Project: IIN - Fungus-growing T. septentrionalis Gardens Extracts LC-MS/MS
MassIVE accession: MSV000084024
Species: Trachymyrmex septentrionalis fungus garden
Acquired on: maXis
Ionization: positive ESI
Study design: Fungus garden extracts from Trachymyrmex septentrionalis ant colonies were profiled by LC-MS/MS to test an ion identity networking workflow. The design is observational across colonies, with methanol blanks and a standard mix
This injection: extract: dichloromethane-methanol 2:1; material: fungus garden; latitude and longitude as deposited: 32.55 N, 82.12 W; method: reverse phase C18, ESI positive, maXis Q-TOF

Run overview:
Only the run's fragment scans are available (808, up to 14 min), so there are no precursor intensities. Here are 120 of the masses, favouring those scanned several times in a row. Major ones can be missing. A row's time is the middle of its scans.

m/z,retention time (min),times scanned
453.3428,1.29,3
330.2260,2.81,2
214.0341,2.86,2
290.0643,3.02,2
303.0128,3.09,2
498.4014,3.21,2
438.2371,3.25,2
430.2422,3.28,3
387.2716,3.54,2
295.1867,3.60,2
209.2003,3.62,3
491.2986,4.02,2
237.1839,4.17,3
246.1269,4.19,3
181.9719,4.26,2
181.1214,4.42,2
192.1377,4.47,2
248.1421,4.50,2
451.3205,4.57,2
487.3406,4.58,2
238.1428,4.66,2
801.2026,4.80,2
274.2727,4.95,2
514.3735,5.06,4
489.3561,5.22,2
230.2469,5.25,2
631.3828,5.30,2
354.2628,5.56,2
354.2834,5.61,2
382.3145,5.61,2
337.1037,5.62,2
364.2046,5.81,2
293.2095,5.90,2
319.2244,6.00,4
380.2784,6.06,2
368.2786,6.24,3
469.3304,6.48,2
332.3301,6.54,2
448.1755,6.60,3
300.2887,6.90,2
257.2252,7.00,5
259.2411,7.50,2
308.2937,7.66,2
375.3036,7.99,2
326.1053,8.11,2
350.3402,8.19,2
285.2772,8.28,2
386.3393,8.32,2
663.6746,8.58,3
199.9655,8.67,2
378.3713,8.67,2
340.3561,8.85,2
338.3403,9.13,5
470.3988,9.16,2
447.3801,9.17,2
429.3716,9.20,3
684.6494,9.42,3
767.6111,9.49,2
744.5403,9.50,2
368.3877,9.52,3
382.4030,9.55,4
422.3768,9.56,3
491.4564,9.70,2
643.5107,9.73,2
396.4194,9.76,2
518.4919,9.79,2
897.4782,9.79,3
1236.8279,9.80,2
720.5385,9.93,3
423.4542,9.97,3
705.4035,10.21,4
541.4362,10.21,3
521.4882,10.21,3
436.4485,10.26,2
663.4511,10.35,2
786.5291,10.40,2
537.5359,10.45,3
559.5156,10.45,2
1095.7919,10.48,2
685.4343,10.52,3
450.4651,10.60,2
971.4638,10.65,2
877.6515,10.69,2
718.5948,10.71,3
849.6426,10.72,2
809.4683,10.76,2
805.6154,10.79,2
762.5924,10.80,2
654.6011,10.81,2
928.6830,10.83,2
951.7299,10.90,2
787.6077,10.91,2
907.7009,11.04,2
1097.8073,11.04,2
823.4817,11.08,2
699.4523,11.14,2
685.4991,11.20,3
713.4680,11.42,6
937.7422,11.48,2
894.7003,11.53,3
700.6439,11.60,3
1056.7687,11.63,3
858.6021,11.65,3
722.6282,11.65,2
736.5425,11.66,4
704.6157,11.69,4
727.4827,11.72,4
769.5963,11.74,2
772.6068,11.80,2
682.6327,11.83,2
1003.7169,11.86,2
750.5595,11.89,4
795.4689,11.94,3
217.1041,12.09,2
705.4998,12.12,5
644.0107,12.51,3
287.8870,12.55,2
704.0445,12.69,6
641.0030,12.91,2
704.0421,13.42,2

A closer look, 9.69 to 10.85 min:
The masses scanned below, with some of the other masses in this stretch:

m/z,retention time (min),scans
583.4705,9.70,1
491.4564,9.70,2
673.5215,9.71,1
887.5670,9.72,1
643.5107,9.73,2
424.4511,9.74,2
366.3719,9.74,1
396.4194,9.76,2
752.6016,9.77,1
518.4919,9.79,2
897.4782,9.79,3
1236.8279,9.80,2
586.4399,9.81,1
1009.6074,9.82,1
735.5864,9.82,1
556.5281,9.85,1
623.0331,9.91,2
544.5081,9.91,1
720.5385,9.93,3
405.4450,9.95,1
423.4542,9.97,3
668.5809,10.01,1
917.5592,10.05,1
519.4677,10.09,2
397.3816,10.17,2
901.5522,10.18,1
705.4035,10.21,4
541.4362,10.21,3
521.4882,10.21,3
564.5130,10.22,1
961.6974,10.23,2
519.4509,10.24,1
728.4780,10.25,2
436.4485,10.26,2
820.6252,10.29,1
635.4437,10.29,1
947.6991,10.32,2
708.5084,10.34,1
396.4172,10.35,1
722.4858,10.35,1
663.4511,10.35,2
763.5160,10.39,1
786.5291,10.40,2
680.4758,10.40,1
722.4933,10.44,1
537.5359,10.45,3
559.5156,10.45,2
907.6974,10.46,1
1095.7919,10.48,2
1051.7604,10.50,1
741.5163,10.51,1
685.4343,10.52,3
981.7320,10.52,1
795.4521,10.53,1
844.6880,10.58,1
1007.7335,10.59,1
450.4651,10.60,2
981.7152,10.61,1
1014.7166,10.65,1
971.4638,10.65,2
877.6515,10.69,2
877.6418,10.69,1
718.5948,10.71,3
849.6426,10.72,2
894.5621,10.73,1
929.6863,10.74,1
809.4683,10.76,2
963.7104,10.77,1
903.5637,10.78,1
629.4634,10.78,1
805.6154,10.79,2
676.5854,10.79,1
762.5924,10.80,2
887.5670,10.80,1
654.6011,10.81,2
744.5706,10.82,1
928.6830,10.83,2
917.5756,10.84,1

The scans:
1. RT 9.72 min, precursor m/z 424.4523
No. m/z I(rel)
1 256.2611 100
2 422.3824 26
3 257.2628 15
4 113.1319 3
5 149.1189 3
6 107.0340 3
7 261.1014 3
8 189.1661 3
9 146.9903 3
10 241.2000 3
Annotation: C28H58NO+; most likely C28H57NO as [M+H]+. No structure assigned.
Possible structures for C28H57NO [M+H]+ (probability):
- N-dodecylhexadecanamide, CCCCCCCCCCCCCCCC(=O)NCCCCCCCCCCCC, p=20%
- not listed, p=80%
Fragment ions:
- 256.2611 = C16H34NO+

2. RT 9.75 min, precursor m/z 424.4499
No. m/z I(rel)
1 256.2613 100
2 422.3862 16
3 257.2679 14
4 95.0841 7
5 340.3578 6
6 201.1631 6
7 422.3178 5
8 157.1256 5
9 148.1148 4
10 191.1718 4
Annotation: [M+H]+ of C28H57NO; a weak lead is N-dodecylhexadecanamide, CCCCCCCCCCCCCCCC(=O)NCCCCCCCCCCCC or something close to it.
Fragment ions:
- 95.0841 = C7H11+
- 256.2613 = C16H34NO+
- 340.3578 = C22H46NO+

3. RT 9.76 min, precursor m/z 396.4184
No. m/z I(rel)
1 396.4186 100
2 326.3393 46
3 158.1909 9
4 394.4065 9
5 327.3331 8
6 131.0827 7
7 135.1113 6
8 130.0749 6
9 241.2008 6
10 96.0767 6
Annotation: Best ion formula, uncertain: C26H54NO+.
Fragment ions:
- 158.1909 = C10H24N+
- 326.3393 = C21H44NO+
- 396.4186 = precursor

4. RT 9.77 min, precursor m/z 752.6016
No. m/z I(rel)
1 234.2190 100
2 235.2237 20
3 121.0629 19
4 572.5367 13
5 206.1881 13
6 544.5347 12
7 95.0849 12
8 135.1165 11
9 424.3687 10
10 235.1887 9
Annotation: Best ion formula, uncertain: C44H82NO8+. Some main peaks are unassigned, so the spectrum may be mixed.

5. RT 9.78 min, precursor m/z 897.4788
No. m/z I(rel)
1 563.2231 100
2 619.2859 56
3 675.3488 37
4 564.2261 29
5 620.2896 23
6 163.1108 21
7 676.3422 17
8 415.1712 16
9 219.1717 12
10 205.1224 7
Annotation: Best ion formula, uncertain: C53H69O12+.
Possible structures for C53H68O12 [M+H]+ (probability):
- CC(C)(C)c1cc(CCC(=O)OCC(COC(=O)CCc2ccc(O)cc2)(COC(=O)CCc2ccc(O)cc2)COC(=O)CCc2cc(C(C)(C)C)c(O)c(C(C)(C)C)c2)ccc1O (in silico), p=14%
- not listed, p=86%
Fragment ions:
- 163.1108 = C11H15O+
- 205.1224 = C13H17O2+
- 563.2231 = C32H35O9+
- 619.2859 = C36H43O9+
- 675.3488 = C40H51O9+

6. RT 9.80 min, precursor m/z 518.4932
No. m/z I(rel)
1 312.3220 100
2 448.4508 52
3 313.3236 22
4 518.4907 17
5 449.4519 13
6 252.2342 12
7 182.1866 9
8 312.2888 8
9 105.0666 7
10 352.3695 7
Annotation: Best ion formula, uncertain: C34H64NO2+. This scan alone may not settle the call. Some main peaks are unassigned, so the spectrum may be mixed.

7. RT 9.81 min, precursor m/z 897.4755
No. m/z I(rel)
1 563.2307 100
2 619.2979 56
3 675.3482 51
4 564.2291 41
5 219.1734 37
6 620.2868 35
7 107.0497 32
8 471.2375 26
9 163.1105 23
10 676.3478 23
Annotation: Best ion formula, uncertain: C53H69O12+.
Possible structures for C53H68O12 [M+H]+ (probability):
- CC(C)(C)c1cc(CCC(=O)OCC(COC(=O)CCc2ccc(O)cc2)(COC(=O)CCc2ccc(O)cc2)COC(=O)CCc2cc(C(C)(C)C)c(O)c(C(C)(C)C)c2)ccc1O (in silico), p=14%
- not listed, p=86%
Fragment ions:
- 107.0497 = C7H7O+
- 163.1105 = C11H15O+
- 219.1734 = C15H23O+
- 471.2375 = C27H35O7+
- 563.2307 = C32H35O9+
- 675.3482 = C40H51O9+

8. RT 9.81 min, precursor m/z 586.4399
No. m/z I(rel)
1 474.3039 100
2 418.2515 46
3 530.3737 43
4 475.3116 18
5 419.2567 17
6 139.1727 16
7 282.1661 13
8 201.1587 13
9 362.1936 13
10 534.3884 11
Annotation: Best ion formula, uncertain: C36H61NO3P+. This scan alone may not settle the call. Some main peaks are unassigned, so the spectrum may be mixed.

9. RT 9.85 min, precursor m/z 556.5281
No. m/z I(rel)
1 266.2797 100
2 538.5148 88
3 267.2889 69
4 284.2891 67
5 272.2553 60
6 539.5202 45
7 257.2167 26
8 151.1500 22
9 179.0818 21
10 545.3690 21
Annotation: Composition C34H70NO4+; not identified further. Some main peaks are unassigned, so the spectrum may be mixed.

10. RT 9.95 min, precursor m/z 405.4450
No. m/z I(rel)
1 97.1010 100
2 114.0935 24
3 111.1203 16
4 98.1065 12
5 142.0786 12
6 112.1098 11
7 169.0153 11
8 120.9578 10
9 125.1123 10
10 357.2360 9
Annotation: Best ion formula, uncertain: C29H57+.
Fragment ions:
- 97.1010 = C7H13+

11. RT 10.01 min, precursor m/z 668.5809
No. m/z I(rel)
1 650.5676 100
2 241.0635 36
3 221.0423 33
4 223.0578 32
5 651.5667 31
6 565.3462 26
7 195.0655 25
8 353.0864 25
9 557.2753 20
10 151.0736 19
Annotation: Best ion formula, uncertain: C40H78NO6+. Some main peaks are unassigned, so the spectrum may be mixed.

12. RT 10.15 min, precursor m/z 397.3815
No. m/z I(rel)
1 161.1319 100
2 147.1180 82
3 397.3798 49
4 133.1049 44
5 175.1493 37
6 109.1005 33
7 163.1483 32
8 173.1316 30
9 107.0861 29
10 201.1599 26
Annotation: Best ion formula, uncertain: C29H49+.
Possible structures for C29H48 [M+H]+ (probability):
- C=CC1CCC2(C)C(=CCC3C2CCC2(C)C(C(C)CCCC(C)C)CCC32)C1, p=19%
- C=C(C)C(CC)CCC(C)C1CCC2C3CC=C4CCCCC4(C)C3CCC12C, p=7%
- C=CC(CCC(C)C1CCC2C3CC=C4CCCCC4(C)C3CCC12C)C(C)C, p=6%
- not listed, p=68%
Fragment ions:
- 107.0861 = C8H11+
- 109.1005 = C8H13+
- 147.1180 = C11H15+
- 161.1319 = C12H17+
- 163.1483 = C12H19+
- 173.1316 = C13H17+
- 175.1493 = C13H19+
- 397.3798 = precursor

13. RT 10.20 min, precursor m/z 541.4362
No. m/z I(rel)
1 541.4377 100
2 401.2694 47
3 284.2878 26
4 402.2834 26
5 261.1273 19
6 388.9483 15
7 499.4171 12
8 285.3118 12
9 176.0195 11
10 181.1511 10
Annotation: Best ion formula, uncertain: C30H63NaO4P+. Another ion of the same compound would help confirm this.

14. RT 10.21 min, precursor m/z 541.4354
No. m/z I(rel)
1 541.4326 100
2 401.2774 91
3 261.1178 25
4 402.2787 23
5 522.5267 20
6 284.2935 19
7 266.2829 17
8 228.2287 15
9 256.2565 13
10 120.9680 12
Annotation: Best ion formula, uncertain: C30H63NaO4P+. Another ion of the same compound would help confirm this.

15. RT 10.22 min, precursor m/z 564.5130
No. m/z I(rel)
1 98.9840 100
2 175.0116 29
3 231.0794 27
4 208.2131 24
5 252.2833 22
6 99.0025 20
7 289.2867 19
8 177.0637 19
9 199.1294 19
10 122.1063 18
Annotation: Best ion formula, uncertain: C32H71NO4P+. This scan alone may not settle the call.

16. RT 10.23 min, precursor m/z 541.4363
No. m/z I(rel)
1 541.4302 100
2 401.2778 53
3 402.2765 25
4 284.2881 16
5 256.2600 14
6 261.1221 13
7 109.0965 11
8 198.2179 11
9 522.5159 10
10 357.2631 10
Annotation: Best ion formula, uncertain: C30H63NaO4P+. Another ion of the same compound would help confirm this.

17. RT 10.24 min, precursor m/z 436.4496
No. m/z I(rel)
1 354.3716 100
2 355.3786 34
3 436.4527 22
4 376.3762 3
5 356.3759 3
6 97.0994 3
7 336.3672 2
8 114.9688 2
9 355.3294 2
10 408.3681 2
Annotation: C29H58NO+; most likely C29H57NO as [M+H]+. No structure assigned.
Fragment ions:
- 354.3716 = C23H48NO+
- 436.4527 = precursor

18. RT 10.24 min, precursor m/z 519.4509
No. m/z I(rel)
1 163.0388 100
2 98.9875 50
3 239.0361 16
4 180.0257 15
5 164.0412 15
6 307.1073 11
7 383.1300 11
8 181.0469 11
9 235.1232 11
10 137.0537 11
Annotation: Best ion formula, uncertain: C30H64O4P+. This scan alone may not settle the call. Some main peaks are unassigned, so the spectrum may be mixed.

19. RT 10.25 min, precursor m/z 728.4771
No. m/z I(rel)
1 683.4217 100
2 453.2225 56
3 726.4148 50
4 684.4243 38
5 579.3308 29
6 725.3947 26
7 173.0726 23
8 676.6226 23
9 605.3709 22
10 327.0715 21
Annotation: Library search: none. Formula: undetermined. Mass differences fit C2H7N to 683.4217.

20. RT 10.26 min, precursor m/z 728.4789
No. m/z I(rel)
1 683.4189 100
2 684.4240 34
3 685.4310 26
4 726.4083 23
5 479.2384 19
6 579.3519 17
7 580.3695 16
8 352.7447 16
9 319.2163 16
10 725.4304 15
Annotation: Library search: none. Formula: undetermined. Mass differences fit C2H7N to 683.4189.

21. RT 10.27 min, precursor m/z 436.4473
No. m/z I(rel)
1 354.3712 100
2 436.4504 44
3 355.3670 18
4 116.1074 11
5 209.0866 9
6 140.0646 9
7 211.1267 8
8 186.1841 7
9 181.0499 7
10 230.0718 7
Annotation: Best ion formula, uncertain: C29H58NO+. This scan alone may not settle the call.
Fragment ions:
- 116.1074 = C6H14NO+
- 186.1841 = C11H24NO+
- 354.3712 = C23H48NO+
- 436.4504 = precursor

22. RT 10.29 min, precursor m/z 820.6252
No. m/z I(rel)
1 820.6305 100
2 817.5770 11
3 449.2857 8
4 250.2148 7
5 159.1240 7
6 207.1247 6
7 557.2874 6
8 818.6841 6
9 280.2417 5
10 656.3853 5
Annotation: Composition C46H87NNaO9+; not identified further. Another ion of the same compound would help confirm this.

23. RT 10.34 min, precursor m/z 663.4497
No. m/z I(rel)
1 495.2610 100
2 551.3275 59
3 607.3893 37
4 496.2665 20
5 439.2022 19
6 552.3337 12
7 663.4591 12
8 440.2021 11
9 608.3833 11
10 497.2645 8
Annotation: Likely Tris(2,4-di-tert-butylphenyl)phosphate, CC(C)(C)c1ccc(OP(=O)(Oc2ccc(C(C)(C)C)cc2C(C)(C)C)Oc2ccc(C(C)(C)C)cc2C(C)(C)C)c(C(C)(C)C)c1 (C42H63O4P, [M+H]+).

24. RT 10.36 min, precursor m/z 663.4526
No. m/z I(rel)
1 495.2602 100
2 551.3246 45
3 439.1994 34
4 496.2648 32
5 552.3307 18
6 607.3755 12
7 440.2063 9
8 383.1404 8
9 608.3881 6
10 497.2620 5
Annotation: Likely Tris(2,4-di-tert-butylphenyl)phosphate, CC(C)(C)c1ccc(OP(=O)(Oc2ccc(C(C)(C)C)cc2C(C)(C)C)Oc2ccc(C(C)(C)C)cc2C(C)(C)C)c(C(C)(C)C)c1 (C42H63O4P, [M+H]+). Some main peaks are unassigned, so the spectrum may be mixed.

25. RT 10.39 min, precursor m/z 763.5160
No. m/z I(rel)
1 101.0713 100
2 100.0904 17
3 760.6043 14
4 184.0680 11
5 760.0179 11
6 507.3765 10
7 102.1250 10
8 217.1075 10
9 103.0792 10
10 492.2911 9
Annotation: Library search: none. Formula: undetermined. Low-mass fragments fit 101.0713 C4H9N2O+.

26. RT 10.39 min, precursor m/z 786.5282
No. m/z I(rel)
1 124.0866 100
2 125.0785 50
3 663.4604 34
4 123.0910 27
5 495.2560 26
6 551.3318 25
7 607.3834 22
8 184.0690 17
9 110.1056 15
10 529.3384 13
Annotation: Best ion formula, uncertain: C42H77NO10P+.

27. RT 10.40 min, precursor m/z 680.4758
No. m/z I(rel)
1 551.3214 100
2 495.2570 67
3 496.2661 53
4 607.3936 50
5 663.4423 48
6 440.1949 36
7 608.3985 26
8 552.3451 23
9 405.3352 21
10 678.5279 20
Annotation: Comes out with scan 23, and together they fit one molecule, C42H63O4P, as [M+H]+ there and [M+NH4]+ here. That would make the ion C42H67NO4P+.

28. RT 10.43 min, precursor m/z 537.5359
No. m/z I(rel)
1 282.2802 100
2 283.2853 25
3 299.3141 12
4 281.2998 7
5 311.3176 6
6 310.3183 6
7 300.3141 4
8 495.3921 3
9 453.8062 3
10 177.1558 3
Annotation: [M+H]+ of C34H68N2O2; a weak lead is N-[2-(hexadecanoylamino)ethyl]hexadecanamide, CCCCCCCCCCCCCCCC(=O)NCCNC(=O)CCCCCCCCCCCCCCC or something close to it.
Fragment ions:
- 282.2802 = C18H36NO+

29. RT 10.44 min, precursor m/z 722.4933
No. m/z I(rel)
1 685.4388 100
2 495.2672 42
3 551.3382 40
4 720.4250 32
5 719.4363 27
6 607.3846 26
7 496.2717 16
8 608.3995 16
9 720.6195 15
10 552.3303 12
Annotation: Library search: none. Candidate ion formulas, none certain: C37H73NO10P+ 0.12.

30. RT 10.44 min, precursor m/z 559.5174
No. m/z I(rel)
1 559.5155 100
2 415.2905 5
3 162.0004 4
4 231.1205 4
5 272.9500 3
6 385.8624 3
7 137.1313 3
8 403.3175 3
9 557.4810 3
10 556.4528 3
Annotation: Elutes with scan 28, and together they fit one molecule, C34H68N2O2, as [M+H]+ there and [M+Na]+ here. So this ion is probably C34H68N2NaO2+.

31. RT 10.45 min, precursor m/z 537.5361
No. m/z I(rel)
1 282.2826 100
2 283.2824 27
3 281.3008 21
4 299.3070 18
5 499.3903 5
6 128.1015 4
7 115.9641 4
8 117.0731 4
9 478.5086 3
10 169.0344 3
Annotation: Composition C34H69N2O2+; not identified further. This scan alone may not settle the call. Some main peaks are unassigned, so the spectrum may be mixed.

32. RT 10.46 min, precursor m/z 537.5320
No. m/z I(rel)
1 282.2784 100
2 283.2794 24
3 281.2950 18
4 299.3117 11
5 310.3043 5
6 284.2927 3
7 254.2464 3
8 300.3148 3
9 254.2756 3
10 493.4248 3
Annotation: [M+H]+ of C34H68N2O2; a weak lead is N-[2-(hexadecanoylamino)ethyl]hexadecanamide, CCCCCCCCCCCCCCCC(=O)NCCNC(=O)CCCCCCCCCCCCCCC or something close to it. This scan alone may not settle the call.
Fragment ions:
- 281.2950 = C18H37N2+
- 282.2784 = C18H36NO+

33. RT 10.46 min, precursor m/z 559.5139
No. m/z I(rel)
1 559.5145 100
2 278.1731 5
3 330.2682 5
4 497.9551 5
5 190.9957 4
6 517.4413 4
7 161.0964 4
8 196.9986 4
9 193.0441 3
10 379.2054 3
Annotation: Elutes with scan 28, and the two masses fit one molecule, C34H68N2O2, as [M+H]+ there and [M+Na]+ here. That would make the ion C34H68N2NaO2+.

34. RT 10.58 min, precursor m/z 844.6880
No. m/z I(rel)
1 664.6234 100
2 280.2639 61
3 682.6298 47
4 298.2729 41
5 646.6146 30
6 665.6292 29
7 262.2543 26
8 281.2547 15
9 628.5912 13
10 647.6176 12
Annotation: Tentatively the lipid HexCer 42:1;O4 (C48H93NO10, [M+H]+).
Fragment ions:
- 262.2543 = C18H32N+
- 280.2639 = C18H34NO+
- 298.2729 = C18H36NO2+
- 628.5912 = C38H78NO5+
- 646.6146 = C42H80NO3+
- 664.6234 = C42H82NO4+
- 682.6298 = C42H84NO5+

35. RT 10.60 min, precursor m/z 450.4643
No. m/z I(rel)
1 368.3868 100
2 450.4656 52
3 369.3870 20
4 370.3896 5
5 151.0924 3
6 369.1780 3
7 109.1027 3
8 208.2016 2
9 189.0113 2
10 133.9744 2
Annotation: C30H60NO+; most likely C30H59NO as [M+H]+. No structure assigned. Likely class: Fatty Acyls.
Fragment ions:
- 368.3868 = C24H50NO+
- 450.4656 = precursor

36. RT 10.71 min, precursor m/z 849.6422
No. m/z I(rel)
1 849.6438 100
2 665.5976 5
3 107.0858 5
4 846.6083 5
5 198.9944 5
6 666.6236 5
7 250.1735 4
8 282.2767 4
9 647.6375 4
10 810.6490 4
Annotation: Best ion formula, uncertain: C48H90NaO10+. Another ion of the same compound would help confirm this.
Fragment ions:
- 107.0858 = C8H11+
- 647.6375 = C43H83O3+
- 849.6438 = precursor

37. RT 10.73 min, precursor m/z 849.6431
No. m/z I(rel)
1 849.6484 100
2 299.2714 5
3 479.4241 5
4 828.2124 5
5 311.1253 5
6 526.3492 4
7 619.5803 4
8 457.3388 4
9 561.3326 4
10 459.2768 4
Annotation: Best ion formula, uncertain: C48H90NaO10+. Another ion of the same compound would help confirm this.

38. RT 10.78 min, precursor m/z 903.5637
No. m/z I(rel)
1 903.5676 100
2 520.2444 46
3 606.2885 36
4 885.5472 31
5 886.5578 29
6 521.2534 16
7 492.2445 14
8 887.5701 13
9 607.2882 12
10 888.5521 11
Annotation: Best ion formula, uncertain: C55H75N4O7+.
Possible structures for C55H74N4O7 [M+H]+ (probability):
- C=Cc1c(C)c2cc3nc(c4c5nc(cc6[nH]c(cc1[nH]2)c(C)c6CC)C(C)=C5C1(O)OOC41C(=O)OC)C(CCC(=O)OCC=C(C)CCCC(C)CCCC(C)CCCC(C)C)C3C, p=29%
- C=Cc1c(C)c2cc3nc(c4c5nc(cc6[nH]c(cc1[nH]2)c(C)c6CC)C(C)=C5C(=O)OC4(O)C(=O)OC)C(CCC(=O)OCC=C(C)CCCC(C)CCCC(C)CCCC(C)C)C3C, p=5%
- not listed, p=66%
Fragment ions:
- 492.2445 = C35H30N3+
- 606.2885 = C38H40NO6+
- 607.2882 = C36H39N4O5+
- 885.5472 = C55H73N4O6+
- 903.5676 = precursor

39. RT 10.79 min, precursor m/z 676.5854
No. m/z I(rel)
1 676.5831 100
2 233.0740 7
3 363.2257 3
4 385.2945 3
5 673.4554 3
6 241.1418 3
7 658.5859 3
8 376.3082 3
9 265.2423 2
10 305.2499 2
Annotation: Composition C40H79NNaO5+; not identified further. Another ion of the same compound would help confirm this.

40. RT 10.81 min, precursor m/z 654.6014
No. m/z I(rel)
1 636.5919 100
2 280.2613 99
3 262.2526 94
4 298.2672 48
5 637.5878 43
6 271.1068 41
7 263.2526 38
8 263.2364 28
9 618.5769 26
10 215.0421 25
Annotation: Tentatively the lipid Cer 40:1;O4 (C40H79NO5, [M+H]+).
Fragment ions:
- 262.2526 = C18H32N+
- 263.2364 = C18H31O+
- 280.2613 = C18H34NO+
- 618.5769 = C40H76NO3+
- 636.5919 = C40H78NO4+

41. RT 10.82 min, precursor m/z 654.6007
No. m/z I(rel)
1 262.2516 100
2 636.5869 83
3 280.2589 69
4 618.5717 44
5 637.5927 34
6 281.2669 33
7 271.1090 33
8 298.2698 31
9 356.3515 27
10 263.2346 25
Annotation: Tentatively the lipid Cer 40:1;O4 (C40H79NO5, [M+H]+).

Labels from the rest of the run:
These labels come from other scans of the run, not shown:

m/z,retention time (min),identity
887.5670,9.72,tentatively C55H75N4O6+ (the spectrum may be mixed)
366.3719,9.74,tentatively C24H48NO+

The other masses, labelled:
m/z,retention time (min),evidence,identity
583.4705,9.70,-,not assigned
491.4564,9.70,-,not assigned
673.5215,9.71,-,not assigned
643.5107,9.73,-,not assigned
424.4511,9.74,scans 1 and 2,"tentatively N-dodecylhexadecanamide or an isomer, C28H57NO [M+H]+, usually a lab contaminant"
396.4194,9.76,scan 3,tentatively C26H54NO+
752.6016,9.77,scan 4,tentatively C44H82NO8+ (the spectrum may be mixed)
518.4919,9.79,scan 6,tentatively C34H64NO2+ (the spectrum may be mixed)
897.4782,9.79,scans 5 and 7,tentatively C53H69O12+
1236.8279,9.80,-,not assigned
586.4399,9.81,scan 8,tentatively C36H61NO3P+ (the spectrum may be mixed)
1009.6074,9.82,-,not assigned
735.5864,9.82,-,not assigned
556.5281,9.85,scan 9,probably C34H70NO4+ (the spectrum may be mixed)
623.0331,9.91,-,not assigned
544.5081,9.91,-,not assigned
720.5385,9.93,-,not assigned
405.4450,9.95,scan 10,tentatively C29H57+
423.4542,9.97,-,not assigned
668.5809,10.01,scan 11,tentatively C40H78NO6+ (the spectrum may be mixed)
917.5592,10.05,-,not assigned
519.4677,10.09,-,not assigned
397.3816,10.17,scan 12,tentatively C29H49+
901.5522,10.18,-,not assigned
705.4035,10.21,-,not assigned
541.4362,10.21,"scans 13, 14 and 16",tentatively C30H63NaO4P+
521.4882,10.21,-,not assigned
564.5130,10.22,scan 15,tentatively C32H71NO4P+
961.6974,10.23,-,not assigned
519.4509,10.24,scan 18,tentatively C30H64O4P+ (the spectrum may be mixed)
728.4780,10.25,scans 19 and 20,not assigned
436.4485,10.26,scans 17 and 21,probably C29H57NO [M+H]+
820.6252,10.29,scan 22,probably C46H87NNaO9+
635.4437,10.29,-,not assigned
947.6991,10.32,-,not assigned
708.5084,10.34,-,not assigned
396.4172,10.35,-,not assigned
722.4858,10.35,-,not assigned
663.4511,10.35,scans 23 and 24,"likely Tris(2,4-di-tert-butylphenyl)phosphate, C42H63O4P [M+H]+, usually a lab contaminant"
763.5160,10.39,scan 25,not assigned
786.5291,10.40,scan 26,tentatively C42H77NO10P+
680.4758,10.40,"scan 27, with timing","probably [M+NH4]+ of the molecule that gives 663.4511 (likely Tris(2,4-di-tert-butylphenyl)phosphate), usually a lab contaminant"
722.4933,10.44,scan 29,not assigned
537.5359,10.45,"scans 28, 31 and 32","tentatively N-[2-(hexadecanoylamino)ethyl]hexadecanamide or an isomer, C34H68N2O2 [M+H]+, usually a lab contaminant"
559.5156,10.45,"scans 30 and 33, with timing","probably [M+Na]+ of the molecule that gives 537.5359 (tentatively N-[2-(hexadecanoylamino)ethyl]hexadecanamide or an isomer), usually a lab contaminant"
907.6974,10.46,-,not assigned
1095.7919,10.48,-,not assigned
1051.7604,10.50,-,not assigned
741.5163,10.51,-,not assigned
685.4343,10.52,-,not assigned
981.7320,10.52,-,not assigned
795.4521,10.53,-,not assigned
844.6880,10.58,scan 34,"tentatively HexCer 42:1;O4, C48H93NO10 [M+H]+"
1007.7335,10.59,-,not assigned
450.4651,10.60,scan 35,probably C30H59NO [M+H]+
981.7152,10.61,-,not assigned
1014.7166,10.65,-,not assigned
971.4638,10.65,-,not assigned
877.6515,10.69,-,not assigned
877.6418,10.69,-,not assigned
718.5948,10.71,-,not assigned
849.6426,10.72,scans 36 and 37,tentatively C48H90NaO10+
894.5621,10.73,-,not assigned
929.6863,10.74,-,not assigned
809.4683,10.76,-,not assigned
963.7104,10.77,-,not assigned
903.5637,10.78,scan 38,tentatively C55H75N4O7+
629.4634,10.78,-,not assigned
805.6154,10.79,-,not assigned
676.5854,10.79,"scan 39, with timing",probably [M+Na]+ of the molecule that gives 654.6011 (tentatively Cer 40:1;O4)
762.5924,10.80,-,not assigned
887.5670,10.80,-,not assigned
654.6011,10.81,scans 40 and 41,"tentatively Cer 40:1;O4, C40H79NO5 [M+H]+"
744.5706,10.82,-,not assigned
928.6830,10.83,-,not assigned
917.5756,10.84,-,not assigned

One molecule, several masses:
- At 10.35 min, 2 masses probably come from one molecule, likely Tris(2,4-di-tert-butylphenyl)phosphate (C42H63O4P), usually a lab contaminant: 663.4511 [M+H]+ and 680.4758 [M+NH4]+.
- At 10.45 min, 2 masses probably come from one molecule, tentatively N-[2-(hexadecanoylamino)ethyl]hexadecanamide or an isomer (C34H68N2O2), usually a lab contaminant: 537.5359 [M+H]+ and 559.5156 [M+Na]+.
- At 10.81 min, 2 masses probably come from one molecule, tentatively Cer 40:1;O4 (C40H79NO5): 654.6011 [M+H]+ and 676.5854 [M+Na]+.